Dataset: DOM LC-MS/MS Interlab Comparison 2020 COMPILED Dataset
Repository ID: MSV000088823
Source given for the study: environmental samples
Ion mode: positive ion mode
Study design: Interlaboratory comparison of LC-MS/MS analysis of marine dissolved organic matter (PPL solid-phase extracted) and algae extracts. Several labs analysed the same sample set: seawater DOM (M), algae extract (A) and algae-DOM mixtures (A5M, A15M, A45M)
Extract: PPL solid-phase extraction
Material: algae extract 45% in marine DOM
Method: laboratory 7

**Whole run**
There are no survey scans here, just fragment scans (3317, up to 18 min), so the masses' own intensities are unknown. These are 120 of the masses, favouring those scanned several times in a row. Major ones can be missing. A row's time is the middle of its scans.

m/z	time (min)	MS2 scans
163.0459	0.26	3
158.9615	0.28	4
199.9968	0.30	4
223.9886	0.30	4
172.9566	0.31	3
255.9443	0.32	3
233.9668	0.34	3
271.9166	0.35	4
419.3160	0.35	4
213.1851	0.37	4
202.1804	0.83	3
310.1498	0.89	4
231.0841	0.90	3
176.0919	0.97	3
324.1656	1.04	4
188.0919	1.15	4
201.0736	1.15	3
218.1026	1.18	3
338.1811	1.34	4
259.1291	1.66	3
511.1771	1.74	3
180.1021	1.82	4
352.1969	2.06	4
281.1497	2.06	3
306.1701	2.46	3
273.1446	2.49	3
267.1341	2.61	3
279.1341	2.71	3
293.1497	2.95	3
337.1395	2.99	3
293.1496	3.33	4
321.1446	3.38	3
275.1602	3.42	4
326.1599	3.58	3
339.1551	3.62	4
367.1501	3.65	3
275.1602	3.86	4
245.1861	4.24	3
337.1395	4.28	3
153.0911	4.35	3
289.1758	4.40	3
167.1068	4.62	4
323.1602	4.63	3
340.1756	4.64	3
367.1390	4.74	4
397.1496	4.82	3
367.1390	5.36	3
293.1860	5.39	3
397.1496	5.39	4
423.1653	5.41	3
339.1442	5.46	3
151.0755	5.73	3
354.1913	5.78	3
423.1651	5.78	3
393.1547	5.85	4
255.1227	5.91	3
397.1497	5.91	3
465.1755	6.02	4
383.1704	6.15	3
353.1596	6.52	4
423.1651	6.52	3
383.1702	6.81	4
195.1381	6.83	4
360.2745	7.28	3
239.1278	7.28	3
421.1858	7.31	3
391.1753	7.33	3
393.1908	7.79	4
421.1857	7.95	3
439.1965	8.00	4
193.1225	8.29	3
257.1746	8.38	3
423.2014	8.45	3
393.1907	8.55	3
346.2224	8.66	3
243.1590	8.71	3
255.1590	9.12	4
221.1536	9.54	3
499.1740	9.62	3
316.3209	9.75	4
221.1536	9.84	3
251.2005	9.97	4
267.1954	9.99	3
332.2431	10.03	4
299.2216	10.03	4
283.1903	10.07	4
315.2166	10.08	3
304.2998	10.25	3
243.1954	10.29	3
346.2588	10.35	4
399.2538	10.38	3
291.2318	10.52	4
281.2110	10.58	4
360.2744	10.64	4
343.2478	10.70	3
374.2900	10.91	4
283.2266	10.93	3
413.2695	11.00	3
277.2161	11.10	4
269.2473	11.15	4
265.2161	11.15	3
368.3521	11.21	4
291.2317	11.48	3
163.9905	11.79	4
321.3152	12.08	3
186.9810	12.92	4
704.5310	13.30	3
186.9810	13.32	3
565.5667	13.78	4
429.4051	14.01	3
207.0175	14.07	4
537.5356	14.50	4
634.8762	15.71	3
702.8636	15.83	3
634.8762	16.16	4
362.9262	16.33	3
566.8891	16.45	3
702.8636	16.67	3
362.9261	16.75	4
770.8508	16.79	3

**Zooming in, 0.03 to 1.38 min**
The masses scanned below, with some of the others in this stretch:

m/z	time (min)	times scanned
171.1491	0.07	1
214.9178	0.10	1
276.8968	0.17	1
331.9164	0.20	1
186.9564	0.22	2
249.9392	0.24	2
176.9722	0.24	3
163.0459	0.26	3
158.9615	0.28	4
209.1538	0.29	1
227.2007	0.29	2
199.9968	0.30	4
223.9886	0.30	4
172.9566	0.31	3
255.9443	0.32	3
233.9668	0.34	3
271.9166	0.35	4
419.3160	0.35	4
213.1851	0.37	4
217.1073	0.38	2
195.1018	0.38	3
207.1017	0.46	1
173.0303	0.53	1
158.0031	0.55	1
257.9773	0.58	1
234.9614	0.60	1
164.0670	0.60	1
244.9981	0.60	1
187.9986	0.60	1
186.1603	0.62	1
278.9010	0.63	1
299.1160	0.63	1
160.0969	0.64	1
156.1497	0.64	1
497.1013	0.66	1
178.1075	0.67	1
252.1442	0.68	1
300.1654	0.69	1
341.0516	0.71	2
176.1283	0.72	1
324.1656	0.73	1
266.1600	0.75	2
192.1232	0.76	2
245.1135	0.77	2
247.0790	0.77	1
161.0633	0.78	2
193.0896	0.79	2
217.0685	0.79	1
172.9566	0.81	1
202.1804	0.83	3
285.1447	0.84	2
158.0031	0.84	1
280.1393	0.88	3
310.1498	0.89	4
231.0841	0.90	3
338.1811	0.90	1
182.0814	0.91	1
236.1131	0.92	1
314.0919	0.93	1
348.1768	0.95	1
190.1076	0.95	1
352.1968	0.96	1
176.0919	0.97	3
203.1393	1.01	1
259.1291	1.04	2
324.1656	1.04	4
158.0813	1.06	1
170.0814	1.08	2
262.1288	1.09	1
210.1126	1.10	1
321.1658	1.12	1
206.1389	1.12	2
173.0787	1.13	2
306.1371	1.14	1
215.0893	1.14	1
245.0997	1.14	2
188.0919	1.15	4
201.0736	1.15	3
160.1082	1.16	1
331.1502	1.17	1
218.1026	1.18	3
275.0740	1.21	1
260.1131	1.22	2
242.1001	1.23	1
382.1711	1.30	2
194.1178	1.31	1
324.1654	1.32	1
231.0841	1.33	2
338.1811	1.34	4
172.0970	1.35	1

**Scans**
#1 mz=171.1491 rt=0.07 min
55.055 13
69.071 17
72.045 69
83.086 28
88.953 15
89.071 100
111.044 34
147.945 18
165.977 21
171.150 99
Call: C9H19N2O+; most likely C9H18N2O as [M+H]+. No structure assigned. (p = 0.93).
Annotated peaks: m/z 55.055 C4H7+; m/z 69.071 C5H9+; m/z 72.045 C3H6NO+ (C6H13N lost); m/z 83.086 C6H11+ (C3H8N2O lost); m/z 89.071 C3H9N2O+ (C6H10 lost); m/z 171.150 C9H19N2O+ (precursor)

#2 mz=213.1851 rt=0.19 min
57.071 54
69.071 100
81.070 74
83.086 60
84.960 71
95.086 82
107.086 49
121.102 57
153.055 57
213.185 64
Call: C13H25O2+; most likely C13H24O2 as [M+H]+. No structure assigned. (p = 0.98).
Annotated peaks: m/z 57.071 C4H9+; m/z 69.071 C5H9+; m/z 81.070 C6H9+; m/z 83.086 C6H11+; m/z 95.086 C7H11+; m/z 107.086 C8H11+; m/z 213.185 C13H25O2+ (precursor)

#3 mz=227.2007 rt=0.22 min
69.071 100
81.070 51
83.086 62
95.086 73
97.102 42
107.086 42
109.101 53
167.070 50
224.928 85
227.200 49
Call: C14H27O2+; most likely C14H26O2 as [M+H]+. No structure assigned. (p = 0.97).
Annotated peaks: m/z 69.071 C5H9+; m/z 81.070 C6H9+; m/z 83.086 C6H11+; m/z 95.086 C7H11+; m/z 97.102 C7H13+; m/z 107.086 C8H11+; m/z 109.101 C8H13+; m/z 227.200 C14H27O2+ (precursor)

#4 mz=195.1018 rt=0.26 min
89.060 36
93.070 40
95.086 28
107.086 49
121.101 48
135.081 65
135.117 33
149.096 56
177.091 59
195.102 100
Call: Ion formula C11H15O3+; adduct and structure open. (p = 1.00).
Annotated peaks: m/z 93.070 C7H9+; m/z 95.086 C7H11+; m/z 107.086 C8H11+ (C3H4O3 lost); m/z 121.101 C9H13+ (C2H2O3 lost); m/z 135.081 C9H11O+ (C2H4O2 lost); m/z 149.096 C10H13O+ (CH2O2 lost); m/z 177.091 C11H13O2+ (H2O lost); m/z 195.102 C11H15O3+ (precursor)

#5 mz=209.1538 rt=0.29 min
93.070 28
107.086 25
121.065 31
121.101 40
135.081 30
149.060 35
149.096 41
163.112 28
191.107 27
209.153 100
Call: Ion formula C13H21O2+; adduct and structure open. (p = 1.00).
Annotated peaks: m/z 93.070 C7H9+; m/z 107.086 C8H11+; m/z 121.065 C8H9O+ (C5H12O lost); m/z 121.101 C9H13+ (C4H8O2 lost); m/z 135.081 C9H11O+ (C4H10O lost); m/z 149.096 C10H13O+ (C3H8O lost); m/z 163.112 C11H15O+ (C2H6O lost); m/z 209.153 C13H21O2+ (precursor)

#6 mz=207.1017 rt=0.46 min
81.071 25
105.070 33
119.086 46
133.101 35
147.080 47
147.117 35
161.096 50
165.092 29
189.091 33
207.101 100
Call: Ion formula C12H15O3+; adduct and structure open. (p = 1.00).
Annotated peaks: m/z 81.071 C6H9+; m/z 105.070 C8H9+; m/z 119.086 C9H11+ (C3H4O3 lost); m/z 133.101 C10H13+ (C2H2O3 lost); m/z 147.080 C10H11O+ (C2H4O2 lost); m/z 161.096 C11H13O+ (CH2O2 lost); m/z 165.092 C10H13O2+ (C2H2O lost); m/z 189.091 C12H13O2+ (H2O lost); m/z 207.101 C12H15O3+ (precursor)

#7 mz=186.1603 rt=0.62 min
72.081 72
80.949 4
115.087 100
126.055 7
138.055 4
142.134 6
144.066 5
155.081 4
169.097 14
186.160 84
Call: Ion formula probably C9H20N3O+. (p = 0.63).
Annotated peaks: m/z 72.081 C4H10N+; m/z 115.087 C5H11N2O+ (C4H9N lost); m/z 142.134 C7H16N3+ (C2H4O lost); m/z 186.160 C9H20N3O+ (precursor)

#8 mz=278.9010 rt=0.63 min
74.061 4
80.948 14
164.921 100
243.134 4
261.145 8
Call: Reads as inorganic or metal-containing ion. (p = 0.80)

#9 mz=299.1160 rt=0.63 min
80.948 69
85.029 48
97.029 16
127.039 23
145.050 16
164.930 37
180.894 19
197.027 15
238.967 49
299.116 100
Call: Small ions: 127.039 C6H7O3+, 97.029 C5H5O2+, 85.029 C4H5O2+.

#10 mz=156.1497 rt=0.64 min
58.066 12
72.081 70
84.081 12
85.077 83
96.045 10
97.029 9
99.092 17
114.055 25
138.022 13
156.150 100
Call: C8H18N3+; most likely C8H17N3 as [M+H]+. No structure assigned. (p = 0.84).
Annotated peaks: m/z 58.066 C3H8N+ (C5H10N2 lost); m/z 72.081 C4H10N+ (C4H8N2 lost); m/z 84.081 C5H10N+ (C3H8N2 lost); m/z 85.077 C4H9N2+ (C4H9N lost); m/z 99.092 C5H11N2+ (C3H7N lost); m/z 156.150 C8H18N3+ (precursor)

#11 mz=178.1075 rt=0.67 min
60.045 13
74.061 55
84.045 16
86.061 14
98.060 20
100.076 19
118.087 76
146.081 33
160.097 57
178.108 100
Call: C7H16NO4+; most likely C7H15NO4 as [M+H]+. No structure assigned. (p = 0.96).
Annotated peaks: m/z 60.045 C2H6NO+; m/z 74.061 C3H8NO+; m/z 84.045 C4H6NO+; m/z 86.061 C4H8NO+ (C3H8O3 lost); m/z 98.060 C5H8NO+; m/z 100.076 C5H10NO+ (C2H6O3 lost); m/z 118.087 C5H12NO2+ (C2H4O2 lost); m/z 146.081 C6H12NO3+ (CH4O lost); m/z 160.097 C7H14NO3+ (H2O lost); m/z 178.108 C7H16NO4+ (precursor)
Chance of each structure for C7H15NO4 [M+H]+: 0.35 CC(CO)NC(C(=O)O)C(C)O; 0.65 other

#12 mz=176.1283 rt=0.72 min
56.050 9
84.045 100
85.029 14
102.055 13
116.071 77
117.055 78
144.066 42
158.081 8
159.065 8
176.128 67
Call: C8H18NO3+; most likely C8H17NO3 as [M+H]+. No structure assigned. (p = 0.86).
Annotated peaks: m/z 56.050 C3H6N+; m/z 84.045 C4H6NO+; m/z 85.029 C4H5O2+; m/z 102.055 C4H8NO2+ (C4H10O lost); m/z 116.071 C5H10NO2+ (C3H8O lost); m/z 117.055 C5H9O3+ (C3H9N lost); m/z 176.128 C8H18NO3+ (precursor)

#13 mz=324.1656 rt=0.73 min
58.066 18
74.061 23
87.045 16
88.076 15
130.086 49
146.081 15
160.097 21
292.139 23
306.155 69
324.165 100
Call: C13H26NO8+; most likely C13H25NO8 as [M+H]+. No structure assigned. This scan alone may not settle the call. (p = 0.89).
Annotated peaks: m/z 58.066 C3H8N+; m/z 74.061 C3H8NO+; m/z 87.045 C4H7O2+; m/z 88.076 C4H10NO+; m/z 130.086 C6H12NO2+; m/z 146.081 C6H12NO3+; m/z 160.097 C7H14NO3+; m/z 292.139 C12H22NO7+ (CH4O lost); m/z 324.165 C13H26NO8+ (precursor)

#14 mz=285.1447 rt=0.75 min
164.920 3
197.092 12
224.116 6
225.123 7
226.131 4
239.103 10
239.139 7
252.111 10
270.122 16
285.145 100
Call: Likely Palythene, CC=CNC1=C(OC)C(=NCC(=O)O)CC(O)(CO)C1 (C13H20N2O5, [M+H]+). (p = 0.75). Class: Carboxylic acids and derivatives.
Annotated peaks: m/z 197.092 C9H13N2O3+ (C4H8O2 lost); m/z 224.116 C11H16N2O3+•; m/z 225.123 C11H17N2O3+ (*N=C1CC(O)(CO)CC(NC=CC)=C1OC); m/z 226.131 C11H18N2O3+•; m/z 239.103 C11H15N2O4+ (C2H6O lost); m/z 239.139 C12H19N2O3+ (CH2O2 lost); m/z 252.111 C12H16N2O4+•; m/z 270.122 C12H18N2O5+•; m/z 285.145 C13H21N2O5+ (precursor)
Chance of each structure for C13H20N2O5 [M+H]+: 0.75 Palythene, CC=CNC1=C(OC)C(=NCC(=O)O)CC(O)(CO)C1; 0.25 other

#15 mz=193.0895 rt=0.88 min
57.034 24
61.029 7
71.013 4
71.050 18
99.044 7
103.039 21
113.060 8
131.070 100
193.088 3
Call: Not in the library, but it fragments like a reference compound (C[S+](C)CCC(O)CC(=O)[O-]) offset by +14.0157 = +CH2. (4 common, 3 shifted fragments) Formula C8H16O3S, [M+H]+. The link is tentative.
Annotated peaks: m/z 57.034 C3H5O+; m/z 61.029 C2H5O2+; m/z 71.013 C3H3O2+; m/z 71.050 C4H7O+; m/z 99.044 C5H7O2+; m/z 103.039 C4H7O3+ (C4H10S lost); m/z 113.060 C6H9O2+; m/z 131.070 C6H11O3+ (C2H6S lost); m/z 193.088 C8H17O3S+ (precursor)

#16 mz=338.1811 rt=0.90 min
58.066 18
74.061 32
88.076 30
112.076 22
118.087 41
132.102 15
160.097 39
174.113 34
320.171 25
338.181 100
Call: Ion formula C14H28NO8+; adduct and structure open. (p = 1.00). Class: Organooxygen compounds.
Annotated peaks: m/z 58.066 C3H8N+; m/z 74.061 C3H8NO+; m/z 88.076 C4H10NO+; m/z 112.076 C6H10NO+; m/z 118.087 C5H12NO2+; m/z 132.102 C6H14NO2+; m/z 160.097 C7H14NO3+; m/z 174.113 C8H16NO3+; m/z 320.171 C14H26NO7+ (H2O lost); m/z 338.181 C14H28NO8+ (precursor)

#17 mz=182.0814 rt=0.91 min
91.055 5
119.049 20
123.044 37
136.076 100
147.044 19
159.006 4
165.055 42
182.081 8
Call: [M+H]+, C9H11NO3, NC(Cc1ccc(O)cc1)C(=O)O, Tyrosine [level 2]. Class: Organic acids and derivatives > Carboxylic acids and derivatives.
Annotated peaks: m/z 91.055 C7H7+ (C2H5NO3 lost); m/z 119.049 C8H7O+ (CH5NO2 lost); m/z 123.044 C7H7O2+ (C2H5NO lost); m/z 136.076 C8H10NO+ (CH2O2 lost); m/z 147.044 C9H7O2+ (H2O + NH3 lost); m/z 165.055 C9H9O3+ (NH3 lost); m/z 182.081 C9H12NO3+ (precursor)

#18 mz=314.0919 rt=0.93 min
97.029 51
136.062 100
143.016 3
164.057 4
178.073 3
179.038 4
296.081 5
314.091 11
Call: 5'-Deoxy-5'-(methylsulfinyl)adenosine, C11H15N5O4S, [M+H]+, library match (level 2). SMILES CS(=O)CC1OC(n2cnc3c(N)ncnc32)C(O)C1O.
Annotated peaks: m/z 97.029 C5H5O2+; m/z 136.062 C5H6N5+ protonated adenine; m/z 143.016 C6H7O2S+; m/z 164.057 C6H6N5O+; m/z 178.073 C7H8N5O+; m/z 314.091 C11H16N5O4S+ (precursor)

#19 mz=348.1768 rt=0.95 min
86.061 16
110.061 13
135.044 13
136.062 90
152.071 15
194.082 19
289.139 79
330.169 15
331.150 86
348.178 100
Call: Ion formula probably C14H26N3O7+. (p = 0.52).
Annotated peaks: m/z 86.061 C4H8NO+; m/z 110.061 C6H8NO+; m/z 135.044 C8H7O2+; m/z 152.071 C8H10NO2+; m/z 331.150 C14H23N2O7+ (NH3 lost); m/z 348.178 C14H26N3O7+ (precursor)

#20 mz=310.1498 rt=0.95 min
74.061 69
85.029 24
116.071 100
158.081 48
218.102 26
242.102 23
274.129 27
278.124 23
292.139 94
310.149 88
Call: Ion formula C12H24NO8+; adduct and structure open. (p = 1.00).
Annotated peaks: m/z 74.061 C3H8NO+; m/z 85.029 C4H5O2+; m/z 116.071 C5H10NO2+; m/z 158.081 C7H12NO3+; m/z 218.102 C9H16NO5+ (C3H8O3 lost); m/z 242.102 C11H16NO5+; m/z 274.129 C12H20NO6+ (2 H2O lost); m/z 278.124 C11H20NO7+ (CH4O lost); m/z 292.139 C12H22NO7+ (H2O lost); m/z 310.149 C12H24NO8+ (precursor)

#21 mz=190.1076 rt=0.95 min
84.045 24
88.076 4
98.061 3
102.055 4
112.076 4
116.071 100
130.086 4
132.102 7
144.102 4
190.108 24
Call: Ion formula C8H16NO4+; adduct and structure open. (p = 1.00).
Annotated peaks: m/z 84.045 C4H6NO+; m/z 88.076 C4H10NO+; m/z 116.071 C5H10NO2+ (C3H6O2 lost); m/z 132.102 C6H14NO2+ (C2H2O2 lost); m/z 144.102 C7H14NO2+ (CH2O2 lost); m/z 190.108 C8H16NO4+ (precursor)

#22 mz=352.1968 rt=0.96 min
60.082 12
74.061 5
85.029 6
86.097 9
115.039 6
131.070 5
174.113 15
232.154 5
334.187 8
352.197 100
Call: Ion formula C15H30NO8+; adduct and structure open. (p = 1.00).
Annotated peaks: m/z 60.082 C3H10N+; m/z 74.061 C3H8NO+; m/z 85.029 C4H5O2+; m/z 86.097 C5H12N+; m/z 115.039 C5H7O3+; m/z 131.070 C6H11O3+; m/z 174.113 C8H16NO3+; m/z 232.154 C11H22NO4+; m/z 334.187 C15H28NO7+ (H2O lost); m/z 352.197 C15H30NO8+ (precursor)

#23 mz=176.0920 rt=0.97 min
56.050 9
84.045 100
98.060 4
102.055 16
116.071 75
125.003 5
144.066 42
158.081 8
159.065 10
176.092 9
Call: Ion formula C7H14NO4+; adduct and structure open. (p = 1.00). Class: Carboxylic acids and derivatives.
Annotated peaks: m/z 56.050 C3H6N+; m/z 84.045 C4H6NO+ (C3H8O3 lost); m/z 98.060 C5H8NO+ (C2H6O3 lost); m/z 102.055 C4H8NO2+ (C3H6O2 lost); m/z 116.071 C5H10NO2+ (C2H4O2 lost); m/z 144.066 C6H10NO3+ (CH4O lost); m/z 158.081 C7H12NO3+ (H2O lost); m/z 159.065 C7H11O4+ (NH3 lost); m/z 176.092 C7H14NO4+ (precursor)

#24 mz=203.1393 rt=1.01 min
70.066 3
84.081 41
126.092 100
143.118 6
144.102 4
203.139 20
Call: Ion formula C9H19N2O3+; adduct and structure open. (p = 1.00).
Annotated peaks: m/z 84.081 C5H10N+; m/z 126.092 C7H12NO+ (C2H7NO2 lost); m/z 143.118 C7H15N2O+ (C2H4O2 lost); m/z 203.139 C9H19N2O3+ (precursor)

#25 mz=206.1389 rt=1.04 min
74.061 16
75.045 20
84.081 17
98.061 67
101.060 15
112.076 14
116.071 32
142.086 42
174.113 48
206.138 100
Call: C9H20NO4+; most likely C9H19NO4 as [M+H]+. No structure assigned. (p = 0.86).
Annotated peaks: m/z 74.061 C3H8NO+; m/z 75.045 C3H7O2+; m/z 84.081 C5H10N+; m/z 98.061 C5H8NO+; m/z 101.060 C5H9O2+; m/z 112.076 C6H10NO+; m/z 116.071 C5H10NO2+ (C4H10O2 lost); m/z 142.086 C7H12NO2+; m/z 174.113 C8H16NO3+ (CH4O lost); m/z 206.138 C9H20NO4+ (precursor)

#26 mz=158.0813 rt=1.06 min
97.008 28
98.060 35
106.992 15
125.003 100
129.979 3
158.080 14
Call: Ion formula C7H12NO3+; adduct and structure open. May be an in-source fragment. Much of the strong signal is not assigned to this ion.

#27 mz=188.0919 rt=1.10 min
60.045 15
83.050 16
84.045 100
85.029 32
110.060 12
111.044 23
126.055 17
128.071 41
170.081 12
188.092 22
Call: Ion formula C8H14NO4+; adduct and structure open. (p = 1.00). Class: Organooxygen compounds.
Annotated peaks: m/z 60.045 C2H6NO+; m/z 83.050 C5H7O+; m/z 84.045 C4H6NO+; m/z 85.029 C4H5O2+; m/z 110.060 C6H8NO+ (C2H6O3 lost); m/z 111.044 C6H7O2+ (C2H7NO2 lost); m/z 126.055 C6H8NO2+ (C2H6O2 lost); m/z 128.071 C6H10NO2+ (C2H4O2 lost); m/z 170.081 C8H12NO3+ (H2O lost); m/z 188.092 C8H14NO4+ (precursor)

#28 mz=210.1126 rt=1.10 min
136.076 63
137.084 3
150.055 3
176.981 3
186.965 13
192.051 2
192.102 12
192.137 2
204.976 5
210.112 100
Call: Ion formula C11H16NO3+; adduct and structure open. (p = 1.00).
Annotated peaks: m/z 136.076 C8H10NO+ (C3H6O2 lost); m/z 150.055 C8H8NO2+ (C3H8O lost); m/z 192.102 C11H14NO2+ (H2O lost); m/z 210.112 C11H16NO3+ (precursor)

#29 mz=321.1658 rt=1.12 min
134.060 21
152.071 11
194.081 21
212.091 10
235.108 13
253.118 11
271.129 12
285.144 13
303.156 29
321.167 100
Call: C13H25N2O7+; most likely C13H24N2O7 as [M+H]+. No structure assigned. (p = 0.96).
Annotated peaks: m/z 134.060 C8H8NO+; m/z 152.071 C8H10NO2+; m/z 194.081 C10H12NO3+; m/z 212.091 C10H14NO4+; m/z 235.108 C12H15N2O3+; m/z 253.118 C12H17N2O4+; m/z 271.129 C12H19N2O5+; m/z 303.156 C13H23N2O6+ (H2O lost); m/z 321.167 C13H25N2O7+ (precursor)

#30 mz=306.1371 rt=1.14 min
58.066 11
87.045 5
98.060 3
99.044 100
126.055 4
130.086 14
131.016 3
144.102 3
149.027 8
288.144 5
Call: Ranked ion formulas (unconfirmed): C13H24NO5S+ 0.73. Top candidate: [M+H]+ of C13H23NO5S. If C13H24NO5S+: assigned product ions: 149.027 C5H9O3S+, 130.086 C6H12NO2+, 99.044 C5H7O2+, 87.045 C4H7O2+, 58.066 C3H8N+.

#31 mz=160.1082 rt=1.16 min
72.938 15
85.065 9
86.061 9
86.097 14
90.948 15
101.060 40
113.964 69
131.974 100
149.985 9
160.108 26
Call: C6H14N3O2+; most likely C6H13N3O2 as [M+H]+. No structure assigned. Much of the strong signal is not assigned to this ion.

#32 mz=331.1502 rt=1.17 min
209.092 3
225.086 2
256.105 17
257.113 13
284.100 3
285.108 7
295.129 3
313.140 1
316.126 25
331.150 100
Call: C14H23N2O7+; most likely C14H22N2O7 as [M+H]+. No structure assigned. (p = 0.98). Class: Carboxylic acids and derivatives.
Annotated peaks: m/z 209.092 C10H13N2O3+; m/z 256.105 C11H16N2O5+•; m/z 257.113 C11H17N2O5+ (C3H6O2 lost); m/z 284.100 C12H16N2O6+•; m/z 295.129 C14H19N2O5+ (2 H2O lost); m/z 313.140 C14H21N2O6+ (H2O lost); m/z 316.126 C13H20N2O7+•; m/z 331.150 C14H23N2O7+ (precursor)

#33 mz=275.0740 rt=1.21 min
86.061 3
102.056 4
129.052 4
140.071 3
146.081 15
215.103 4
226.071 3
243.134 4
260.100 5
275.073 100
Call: Small ions: 140.071 C7H10NO2+, 102.056 C4H8NO2+, 86.061 C4H8NO+.

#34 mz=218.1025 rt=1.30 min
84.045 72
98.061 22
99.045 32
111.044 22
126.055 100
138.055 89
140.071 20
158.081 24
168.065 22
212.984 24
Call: Ion formula C9H16NO5+; adduct and structure open. May be an in-source fragment. (p = 1.00).
Annotated peaks: m/z 84.045 C4H6NO+; m/z 98.061 C5H8NO+; m/z 99.045 C5H7O2+; m/z 111.044 C6H7O2+; m/z 126.055 C6H8NO2+ (C3H8O3 lost); m/z 138.055 C7H8NO2+; m/z 140.071 C7H10NO2+ (C2H6O3 lost); m/z 158.081 C7H12NO3+ (C2H4O2 lost); m/z 168.065 C8H10NO3+

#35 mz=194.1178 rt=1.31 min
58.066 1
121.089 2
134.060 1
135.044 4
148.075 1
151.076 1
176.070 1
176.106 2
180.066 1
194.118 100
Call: Ion formula C11H16NO2+; adduct and structure open. (p = 1.00).
Annotated peaks: m/z 58.066 C3H8N+; m/z 121.089 C8H11N+•; m/z 134.060 C8H8NO+ (C3H8O lost); m/z 135.044 C8H7O2+ (C3H9N lost); m/z 148.075 C9H10NO+ (C2H6O lost); m/z 151.076 C9H11O2+ (C2H5N lost); m/z 194.118 C11H16NO2+ (precursor)

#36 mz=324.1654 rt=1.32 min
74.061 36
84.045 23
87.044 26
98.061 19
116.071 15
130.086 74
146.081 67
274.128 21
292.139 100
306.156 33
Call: Ion formula C13H26NO8+; adduct and structure open. (p = 1.00). Class: Organooxygen compounds.
Annotated peaks: m/z 74.061 C3H8NO+; m/z 84.045 C4H6NO+; m/z 87.044 C4H7O2+; m/z 98.061 C5H8NO+; m/z 116.071 C5H10NO2+; m/z 130.086 C6H12NO2+; m/z 146.081 C6H12NO3+; m/z 292.139 C12H22NO7+ (CH4O lost); m/z 306.156 C13H24NO7+ (H2O lost)

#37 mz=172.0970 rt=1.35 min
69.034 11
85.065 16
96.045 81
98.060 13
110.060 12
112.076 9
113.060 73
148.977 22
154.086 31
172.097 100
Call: Ion formula C8H14NO3+; adduct and structure open. (p = 0.99).
Annotated peaks: m/z 69.034 C4H5O+; m/z 85.065 C5H9O+ (C3H5NO2 lost); m/z 96.045 C5H6NO+ (C3H8O2 lost); m/z 98.060 C5H8NO+ (C3H6O2 lost); m/z 110.060 C6H8NO+ (C2H6O2 lost); m/z 112.076 C6H10NO+ (C2H4O2 lost); m/z 113.060 C6H9O2+ (C2H5NO lost); m/z 154.086 C8H12NO2+ (H2O lost); m/z 172.097 C8H14NO3+ (precursor)

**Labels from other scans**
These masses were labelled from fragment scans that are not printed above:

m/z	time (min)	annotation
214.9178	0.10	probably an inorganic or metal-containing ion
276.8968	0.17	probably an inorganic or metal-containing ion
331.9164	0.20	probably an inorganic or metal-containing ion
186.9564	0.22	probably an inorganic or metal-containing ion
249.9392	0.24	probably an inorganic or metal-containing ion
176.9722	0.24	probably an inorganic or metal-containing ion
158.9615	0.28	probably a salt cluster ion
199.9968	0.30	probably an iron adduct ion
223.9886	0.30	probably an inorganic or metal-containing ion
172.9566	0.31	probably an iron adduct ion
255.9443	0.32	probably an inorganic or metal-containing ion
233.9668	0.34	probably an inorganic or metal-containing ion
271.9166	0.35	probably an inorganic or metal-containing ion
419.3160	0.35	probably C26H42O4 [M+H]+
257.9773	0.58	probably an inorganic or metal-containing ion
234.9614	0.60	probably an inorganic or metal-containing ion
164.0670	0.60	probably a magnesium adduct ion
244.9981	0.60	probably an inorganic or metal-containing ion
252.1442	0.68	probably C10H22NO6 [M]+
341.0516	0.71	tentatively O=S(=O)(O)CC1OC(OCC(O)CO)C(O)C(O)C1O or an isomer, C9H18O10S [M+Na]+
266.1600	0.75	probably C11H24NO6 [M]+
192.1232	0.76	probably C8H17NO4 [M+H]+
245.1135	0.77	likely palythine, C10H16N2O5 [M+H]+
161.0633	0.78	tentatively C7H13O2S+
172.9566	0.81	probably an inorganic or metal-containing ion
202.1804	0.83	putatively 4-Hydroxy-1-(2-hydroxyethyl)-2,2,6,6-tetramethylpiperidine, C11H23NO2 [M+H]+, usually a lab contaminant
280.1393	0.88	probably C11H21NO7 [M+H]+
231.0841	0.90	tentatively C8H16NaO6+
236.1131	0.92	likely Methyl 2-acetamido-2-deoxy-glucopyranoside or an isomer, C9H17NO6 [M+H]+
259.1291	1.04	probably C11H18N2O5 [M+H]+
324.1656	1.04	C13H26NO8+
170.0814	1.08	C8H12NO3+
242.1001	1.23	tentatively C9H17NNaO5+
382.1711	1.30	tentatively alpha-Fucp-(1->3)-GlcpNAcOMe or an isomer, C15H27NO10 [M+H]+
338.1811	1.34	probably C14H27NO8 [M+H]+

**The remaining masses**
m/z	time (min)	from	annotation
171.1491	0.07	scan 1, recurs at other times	probably C9H18N2O [M+H]+ (perhaps background, or a peak's tail)
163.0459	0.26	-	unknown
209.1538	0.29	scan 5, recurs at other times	C13H21O2+ (perhaps background, or a peak's tail)
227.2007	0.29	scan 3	probably C14H26O2 [M+H]+
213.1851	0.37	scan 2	probably C13H24O2 [M+H]+
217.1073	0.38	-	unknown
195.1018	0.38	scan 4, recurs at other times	C11H15O3+ (perhaps background, or a peak's tail)
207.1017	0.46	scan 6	C12H15O3+
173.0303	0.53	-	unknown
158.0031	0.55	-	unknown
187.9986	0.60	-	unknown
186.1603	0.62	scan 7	tentatively C9H20N3O+
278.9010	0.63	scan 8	probably an inorganic or metal-containing ion
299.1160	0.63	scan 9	unknown
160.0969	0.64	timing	probably [M+H-H2O]+ of the molecule that gives 178.1075 (C7H15NO4)
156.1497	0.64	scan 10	probably C8H17N3 [M+H]+
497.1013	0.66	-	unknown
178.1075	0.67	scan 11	probably C7H15NO4 [M+H]+
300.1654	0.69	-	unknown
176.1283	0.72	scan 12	probably C8H17NO3 [M+H]+
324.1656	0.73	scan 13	probably C13H25NO8 [M+H]+
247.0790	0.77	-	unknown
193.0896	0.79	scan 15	probably C8H16O3S [M+H]+
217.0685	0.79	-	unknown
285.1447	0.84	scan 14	likely Palythene, C13H20N2O5 [M+H]+
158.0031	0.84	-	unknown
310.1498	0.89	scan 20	C12H24NO8+
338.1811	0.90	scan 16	C14H28NO8+
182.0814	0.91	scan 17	putatively Tyrosine, C9H11NO3 [M+H]+
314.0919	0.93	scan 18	putatively 5'-Deoxy-5'-(methylsulfinyl)adenosine, C11H15N5O4S [M+H]+
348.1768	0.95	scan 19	tentatively C14H26N3O7+
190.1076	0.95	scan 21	C8H16NO4+
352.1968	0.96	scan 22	C15H30NO8+
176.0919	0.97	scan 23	C7H14NO4+
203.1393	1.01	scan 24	C9H19N2O3+
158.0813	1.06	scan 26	probably C7H12NO3+ (the spectrum may be mixed)
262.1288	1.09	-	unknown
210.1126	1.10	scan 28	C11H16NO3+
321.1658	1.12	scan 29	probably C13H24N2O7 [M+H]+
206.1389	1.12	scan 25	probably C9H19NO4 [M+H]+
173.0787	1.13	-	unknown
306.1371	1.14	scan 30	unknown
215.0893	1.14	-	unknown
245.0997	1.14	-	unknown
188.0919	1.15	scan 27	C8H14NO4+
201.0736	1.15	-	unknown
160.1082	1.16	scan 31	probably C6H13N3O2 [M+H]+ (the spectrum may be mixed)
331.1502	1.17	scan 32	probably C14H22N2O7 [M+H]+
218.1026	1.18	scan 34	C9H16NO5+
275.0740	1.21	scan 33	unknown
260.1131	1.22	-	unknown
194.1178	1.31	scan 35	C11H16NO2+
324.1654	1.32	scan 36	C13H26NO8+
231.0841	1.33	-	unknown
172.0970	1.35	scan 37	C8H14NO3+

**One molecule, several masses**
- At 0.67 min, 2 masses probably come from one molecule, C7H15NO4: 178.1075 [M+H]+ and 160.0969 [M+H-H2O]+.